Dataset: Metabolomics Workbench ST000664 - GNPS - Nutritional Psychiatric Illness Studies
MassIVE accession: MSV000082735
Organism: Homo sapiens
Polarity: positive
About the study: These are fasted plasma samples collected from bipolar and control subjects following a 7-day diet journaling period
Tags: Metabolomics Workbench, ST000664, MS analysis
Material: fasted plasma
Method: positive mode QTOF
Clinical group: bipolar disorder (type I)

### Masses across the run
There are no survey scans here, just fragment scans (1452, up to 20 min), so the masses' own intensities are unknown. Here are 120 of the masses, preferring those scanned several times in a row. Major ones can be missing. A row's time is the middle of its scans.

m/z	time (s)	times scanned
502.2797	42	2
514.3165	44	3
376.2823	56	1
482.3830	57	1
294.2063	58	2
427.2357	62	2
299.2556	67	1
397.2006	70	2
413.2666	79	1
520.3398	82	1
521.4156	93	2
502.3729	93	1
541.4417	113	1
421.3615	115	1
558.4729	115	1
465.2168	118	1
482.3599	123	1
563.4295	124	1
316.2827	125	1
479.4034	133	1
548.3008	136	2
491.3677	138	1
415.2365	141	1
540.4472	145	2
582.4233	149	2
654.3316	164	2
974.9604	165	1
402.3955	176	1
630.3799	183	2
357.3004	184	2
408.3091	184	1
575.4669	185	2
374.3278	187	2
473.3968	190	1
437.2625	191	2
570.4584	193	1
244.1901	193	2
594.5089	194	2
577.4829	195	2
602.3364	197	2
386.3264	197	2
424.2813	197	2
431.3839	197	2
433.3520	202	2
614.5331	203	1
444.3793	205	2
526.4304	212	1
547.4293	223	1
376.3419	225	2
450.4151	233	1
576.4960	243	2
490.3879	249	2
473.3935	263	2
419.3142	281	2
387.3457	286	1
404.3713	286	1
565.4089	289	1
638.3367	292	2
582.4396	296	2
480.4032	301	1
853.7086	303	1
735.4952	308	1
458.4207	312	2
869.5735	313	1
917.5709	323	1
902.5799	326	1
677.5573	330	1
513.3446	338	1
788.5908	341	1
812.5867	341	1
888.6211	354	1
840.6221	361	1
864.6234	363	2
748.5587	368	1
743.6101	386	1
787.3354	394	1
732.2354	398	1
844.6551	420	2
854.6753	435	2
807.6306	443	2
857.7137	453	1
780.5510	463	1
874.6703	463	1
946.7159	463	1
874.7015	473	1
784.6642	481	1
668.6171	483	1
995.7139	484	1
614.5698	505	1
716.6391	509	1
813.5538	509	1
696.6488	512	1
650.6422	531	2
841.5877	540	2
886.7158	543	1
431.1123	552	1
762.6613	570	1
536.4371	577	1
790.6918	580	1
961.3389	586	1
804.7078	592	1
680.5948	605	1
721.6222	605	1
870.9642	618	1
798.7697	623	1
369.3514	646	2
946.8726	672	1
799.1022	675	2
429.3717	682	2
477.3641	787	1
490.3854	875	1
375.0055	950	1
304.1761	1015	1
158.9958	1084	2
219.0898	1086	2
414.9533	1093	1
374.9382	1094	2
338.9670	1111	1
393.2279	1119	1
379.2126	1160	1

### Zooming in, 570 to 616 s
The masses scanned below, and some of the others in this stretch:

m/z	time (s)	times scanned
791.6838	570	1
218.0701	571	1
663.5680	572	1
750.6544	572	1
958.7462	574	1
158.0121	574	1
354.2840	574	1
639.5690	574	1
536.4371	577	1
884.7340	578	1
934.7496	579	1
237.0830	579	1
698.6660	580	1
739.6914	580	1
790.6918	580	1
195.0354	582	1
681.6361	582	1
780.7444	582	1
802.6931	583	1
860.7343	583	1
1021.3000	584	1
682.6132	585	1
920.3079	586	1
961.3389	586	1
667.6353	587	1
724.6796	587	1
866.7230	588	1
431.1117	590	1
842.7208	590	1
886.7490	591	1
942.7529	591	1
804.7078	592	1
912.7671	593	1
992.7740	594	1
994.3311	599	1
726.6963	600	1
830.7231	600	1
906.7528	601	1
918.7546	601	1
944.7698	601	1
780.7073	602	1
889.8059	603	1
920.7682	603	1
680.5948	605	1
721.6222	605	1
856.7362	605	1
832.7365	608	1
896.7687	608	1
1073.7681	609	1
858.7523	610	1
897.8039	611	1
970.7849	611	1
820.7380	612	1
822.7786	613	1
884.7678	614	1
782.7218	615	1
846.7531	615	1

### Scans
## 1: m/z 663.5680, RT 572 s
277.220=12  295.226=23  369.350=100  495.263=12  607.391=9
Best ion formula, uncertain: C45H75O3+. This ion alone may not settle the call.
Fragment ions: m/z 295.226 C18H31O3+; m/z 369.350 C27H45+

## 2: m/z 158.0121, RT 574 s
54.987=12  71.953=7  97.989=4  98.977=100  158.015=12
Reads as inorganic or metal-containing ion.

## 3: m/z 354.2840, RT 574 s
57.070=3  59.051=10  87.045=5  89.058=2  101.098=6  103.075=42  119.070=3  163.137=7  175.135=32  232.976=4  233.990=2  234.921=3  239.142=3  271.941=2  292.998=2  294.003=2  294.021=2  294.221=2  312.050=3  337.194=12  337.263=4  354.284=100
Best ion formula, uncertain: C17H40NO6+. This scan alone may not settle the call.
Fragment ions: m/z 57.070 C4H9+; m/z 87.045 C4H7O2+; m/z 103.075 C5H11O2+; m/z 119.070 C5H11O3+; m/z 175.135 C12H17N+•; m/z 354.284 C17H40NO6+ precursor

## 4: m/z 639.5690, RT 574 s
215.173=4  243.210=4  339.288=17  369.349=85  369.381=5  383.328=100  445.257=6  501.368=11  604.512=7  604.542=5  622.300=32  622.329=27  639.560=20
Best ion formula, uncertain: C43H75O3+. This ion alone may not settle the call.

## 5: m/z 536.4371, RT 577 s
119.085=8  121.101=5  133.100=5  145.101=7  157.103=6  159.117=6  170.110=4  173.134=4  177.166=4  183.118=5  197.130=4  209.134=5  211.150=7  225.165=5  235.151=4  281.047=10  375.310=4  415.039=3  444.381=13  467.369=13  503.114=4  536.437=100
Low-mass fragments fit 173.134 C13H17+, 159.117 C12H15+, 145.101 C11H13+, 121.101 C9H13+, 119.085 C9H11+.

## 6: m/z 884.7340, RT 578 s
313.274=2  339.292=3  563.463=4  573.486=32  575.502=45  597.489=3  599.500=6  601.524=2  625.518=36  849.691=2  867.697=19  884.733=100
Best ion formula, uncertain: C55H98NO7+.
Fragment ions: m/z 313.274 C19H37O3+; m/z 573.486 C37H65O4+; m/z 575.502 C37H67O4+; m/z 597.489 C39H65O4+; m/z 601.524 C39H69O4+; m/z 625.518 C41H69O4+; m/z 884.733 C55H98NO7+ precursor

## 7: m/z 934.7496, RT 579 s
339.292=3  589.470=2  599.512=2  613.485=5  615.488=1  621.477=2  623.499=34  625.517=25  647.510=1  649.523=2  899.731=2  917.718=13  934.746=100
Best ion formula, uncertain: C59H100NO7+.

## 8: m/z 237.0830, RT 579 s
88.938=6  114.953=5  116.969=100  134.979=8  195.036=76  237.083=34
Reads as inorganic or metal-containing ion.

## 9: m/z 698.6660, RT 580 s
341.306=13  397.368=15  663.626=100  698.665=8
Best ion formula, uncertain: C43H88NO5+.
Fragment ions: m/z 341.306 C21H41O3+; m/z 397.368 C25H49O3+; m/z 663.626 C43H83O4+ (H2O + NH3 lost); m/z 698.665 C43H88NO5+ precursor

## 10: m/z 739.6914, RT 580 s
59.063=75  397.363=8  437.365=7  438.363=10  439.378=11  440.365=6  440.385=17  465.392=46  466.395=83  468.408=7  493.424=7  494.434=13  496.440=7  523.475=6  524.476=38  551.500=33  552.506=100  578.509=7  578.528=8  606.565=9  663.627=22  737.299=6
Best ion formula, uncertain: C45H91N2O5+. This ion alone may not settle the call.

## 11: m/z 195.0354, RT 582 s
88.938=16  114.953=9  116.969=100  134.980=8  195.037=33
Reads as inorganic or metal-containing ion.

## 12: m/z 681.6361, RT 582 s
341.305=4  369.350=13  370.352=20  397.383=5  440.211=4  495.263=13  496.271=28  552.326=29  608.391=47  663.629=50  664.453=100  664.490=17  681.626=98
Ion formula C43H85O5+; adduct and structure open. This scan alone may not settle the call. Some main peaks are unassigned, so the spectrum may be mixed.

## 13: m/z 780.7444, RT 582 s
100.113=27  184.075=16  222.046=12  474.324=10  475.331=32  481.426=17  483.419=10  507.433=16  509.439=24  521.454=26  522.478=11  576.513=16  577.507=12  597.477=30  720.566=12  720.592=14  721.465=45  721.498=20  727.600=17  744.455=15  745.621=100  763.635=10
Best ion formula, uncertain: C49H98NO5+.

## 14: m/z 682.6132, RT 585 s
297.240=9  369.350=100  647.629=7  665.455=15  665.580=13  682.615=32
Best ion formula, uncertain: C45H80NO3+. This ion alone may not settle the call.
Fragment ions: m/z 369.350 C27H45+; m/z 682.615 C45H80NO3+ precursor

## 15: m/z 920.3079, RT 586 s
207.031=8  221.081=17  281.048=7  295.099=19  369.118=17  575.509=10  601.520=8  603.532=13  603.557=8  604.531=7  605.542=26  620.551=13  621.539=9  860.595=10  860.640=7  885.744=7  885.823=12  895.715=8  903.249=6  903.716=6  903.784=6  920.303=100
Reads as siloxane background ion. This scan alone may not settle the call.

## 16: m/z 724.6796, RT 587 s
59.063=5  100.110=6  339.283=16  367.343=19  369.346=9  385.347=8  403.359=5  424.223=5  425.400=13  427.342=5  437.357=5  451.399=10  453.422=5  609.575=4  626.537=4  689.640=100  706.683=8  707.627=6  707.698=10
Ion formula C45H90NO5+; adduct and structure open.

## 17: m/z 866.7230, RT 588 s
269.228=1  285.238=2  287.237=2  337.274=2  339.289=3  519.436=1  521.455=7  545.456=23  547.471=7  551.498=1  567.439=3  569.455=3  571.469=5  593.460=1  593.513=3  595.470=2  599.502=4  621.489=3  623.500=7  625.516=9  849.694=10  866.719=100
Likely formula C55H92O6 ([M+NH4]+, ion C55H96NO6+).
Fragment ions: m/z 269.228 C20H29+; m/z 287.237 C20H31O+; m/z 337.274 C21H37O3+; m/z 339.289 C21H39O3+; m/z 521.455 C33H61O4+; m/z 545.456 C35H61O4+; m/z 547.471 C35H63O4+; m/z 567.439 C37H59O4+; m/z 569.455 C37H61O4+; m/z 593.460 C39H61O4+; m/z 593.513 C37H69O5+; m/z 595.470 C39H63O4+; m/z 599.502 C39H67O4+; m/z 621.489 C41H65O4+; m/z 849.694 C55H93O6+ (NH3 lost); m/z 866.719 C55H96NO6+ precursor

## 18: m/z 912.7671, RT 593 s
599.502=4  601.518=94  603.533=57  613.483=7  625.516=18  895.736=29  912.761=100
Best ion formula, uncertain: C57H102NO7+.
Fragment ions: m/z 599.502 C39H67O4+; m/z 601.518 C39H69O4+; m/z 603.533 C39H71O4+; m/z 613.483 C39H65O5+; m/z 625.516 C41H69O4+; m/z 895.736 C57H99O7+ (NH3 lost); m/z 912.761 C57H102NO7+ precursor

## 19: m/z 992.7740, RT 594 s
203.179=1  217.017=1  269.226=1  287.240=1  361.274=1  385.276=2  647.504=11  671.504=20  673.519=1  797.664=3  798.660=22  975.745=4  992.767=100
Ion formula C65H102NO6+; adduct and structure open. Class: Glycerolipids.
Fragment ions: m/z 203.179 C15H23+; m/z 269.226 C20H29+; m/z 361.274 C23H37O3+; m/z 385.276 C25H37O3+; m/z 647.504 C43H67O4+; m/z 671.504 C45H67O4+; m/z 673.519 C45H69O4+; m/z 975.745 C65H99O6+ (NH3 lost); m/z 992.767 C65H102NO6+ precursor

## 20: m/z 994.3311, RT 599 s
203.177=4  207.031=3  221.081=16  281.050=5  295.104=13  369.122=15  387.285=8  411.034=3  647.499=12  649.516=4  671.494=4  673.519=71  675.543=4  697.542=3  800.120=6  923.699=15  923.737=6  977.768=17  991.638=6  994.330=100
Reads as siloxane background ion. This scan alone may not settle the call.

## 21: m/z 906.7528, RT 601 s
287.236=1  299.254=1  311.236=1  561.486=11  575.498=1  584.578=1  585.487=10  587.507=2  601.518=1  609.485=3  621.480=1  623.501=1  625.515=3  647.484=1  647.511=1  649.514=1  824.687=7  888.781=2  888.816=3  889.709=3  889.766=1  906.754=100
Lipid: TG 55:8 (C58H96O6, [M+NH4]+). Sum composition; the individual chains are not resolved.
Fragment ions: m/z 287.236 C20H31O+; m/z 311.236 C22H31O+; m/z 561.486 C36H65O4+; m/z 584.578 C40H74NO+; m/z 585.487 C38H65O4+; m/z 601.518 C39H69O4+; m/z 621.480 C40H63NO4+•; m/z 623.501 C41H67O4+; m/z 647.511 C39H69NO6+•; m/z 824.687 C53H92O6+•; m/z 906.754 C58H100NO6+ precursor

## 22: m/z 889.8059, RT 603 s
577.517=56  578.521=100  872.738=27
Best ion formula, uncertain: C56H106NO6+. What was isolated is the M+1 isotope of that ion.

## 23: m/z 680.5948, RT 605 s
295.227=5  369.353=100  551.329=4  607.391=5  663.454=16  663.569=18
Likely formula C45H74O3 ([M+NH4]+, ion C45H78NO3+).
Fragment ions: m/z 295.227 C18H31O3+; m/z 369.353 C27H45+; m/z 663.569 C45H75O3+ (NH3 lost)

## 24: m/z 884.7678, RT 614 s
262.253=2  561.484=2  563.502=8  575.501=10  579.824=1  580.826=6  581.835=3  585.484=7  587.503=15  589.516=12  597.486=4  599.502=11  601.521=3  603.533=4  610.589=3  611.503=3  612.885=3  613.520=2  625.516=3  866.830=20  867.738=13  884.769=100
Ion formula C56H102NO6+; adduct and structure open.

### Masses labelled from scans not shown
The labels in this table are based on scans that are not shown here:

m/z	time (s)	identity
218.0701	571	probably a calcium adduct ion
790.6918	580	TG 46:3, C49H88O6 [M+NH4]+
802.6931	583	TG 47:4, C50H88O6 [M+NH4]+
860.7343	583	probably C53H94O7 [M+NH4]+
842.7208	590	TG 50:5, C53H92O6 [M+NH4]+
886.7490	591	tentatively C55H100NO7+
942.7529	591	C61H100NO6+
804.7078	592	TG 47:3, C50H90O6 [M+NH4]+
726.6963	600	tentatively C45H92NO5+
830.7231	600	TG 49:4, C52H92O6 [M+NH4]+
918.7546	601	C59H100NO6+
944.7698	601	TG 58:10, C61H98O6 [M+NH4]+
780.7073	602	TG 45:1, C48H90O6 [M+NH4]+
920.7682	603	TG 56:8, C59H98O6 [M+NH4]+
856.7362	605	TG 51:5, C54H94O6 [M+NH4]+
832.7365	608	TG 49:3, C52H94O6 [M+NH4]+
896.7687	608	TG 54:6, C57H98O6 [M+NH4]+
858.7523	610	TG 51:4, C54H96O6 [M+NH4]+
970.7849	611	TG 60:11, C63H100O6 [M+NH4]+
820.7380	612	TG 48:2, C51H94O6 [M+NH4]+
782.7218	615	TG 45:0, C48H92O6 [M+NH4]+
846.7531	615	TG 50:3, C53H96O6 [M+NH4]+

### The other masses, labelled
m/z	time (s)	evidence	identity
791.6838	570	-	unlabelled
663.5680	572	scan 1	tentatively C45H75O3+
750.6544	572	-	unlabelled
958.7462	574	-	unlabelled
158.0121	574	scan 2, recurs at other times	probably an inorganic or metal-containing ion (perhaps background, or a peak's tail)
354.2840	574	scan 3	tentatively C17H40NO6+
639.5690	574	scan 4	tentatively C43H75O3+
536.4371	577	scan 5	unlabelled
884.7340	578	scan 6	tentatively C55H98NO7+
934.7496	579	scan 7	tentatively C59H100NO7+
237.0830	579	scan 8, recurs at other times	probably an inorganic or metal-containing ion (perhaps background, or a peak's tail)
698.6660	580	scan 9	tentatively C43H88NO5+
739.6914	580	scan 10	tentatively C45H91N2O5+
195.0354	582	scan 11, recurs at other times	probably an inorganic or metal-containing ion (perhaps background, or a peak's tail)
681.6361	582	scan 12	probably C43H85O5+ (the spectrum may be mixed)
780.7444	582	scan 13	tentatively C49H98NO5+
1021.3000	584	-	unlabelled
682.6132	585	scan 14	tentatively C45H80NO3+
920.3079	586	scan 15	probably a siloxane background ion
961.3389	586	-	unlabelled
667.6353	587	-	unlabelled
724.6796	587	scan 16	probably C45H90NO5+
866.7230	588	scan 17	probably C55H92O6 [M+NH4]+
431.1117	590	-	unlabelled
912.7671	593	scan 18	tentatively C57H102NO7+
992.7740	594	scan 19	C65H102NO6+
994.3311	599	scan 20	probably a siloxane background ion
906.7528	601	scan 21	TG 55:8, C58H96O6 [M+NH4]+
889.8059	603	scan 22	perhaps an isotope peak of C56H106NO6+
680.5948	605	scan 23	probably C45H74O3 [M+NH4]+
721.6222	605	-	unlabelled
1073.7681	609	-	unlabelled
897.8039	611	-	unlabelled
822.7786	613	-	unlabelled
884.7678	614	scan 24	probably C56H102NO6+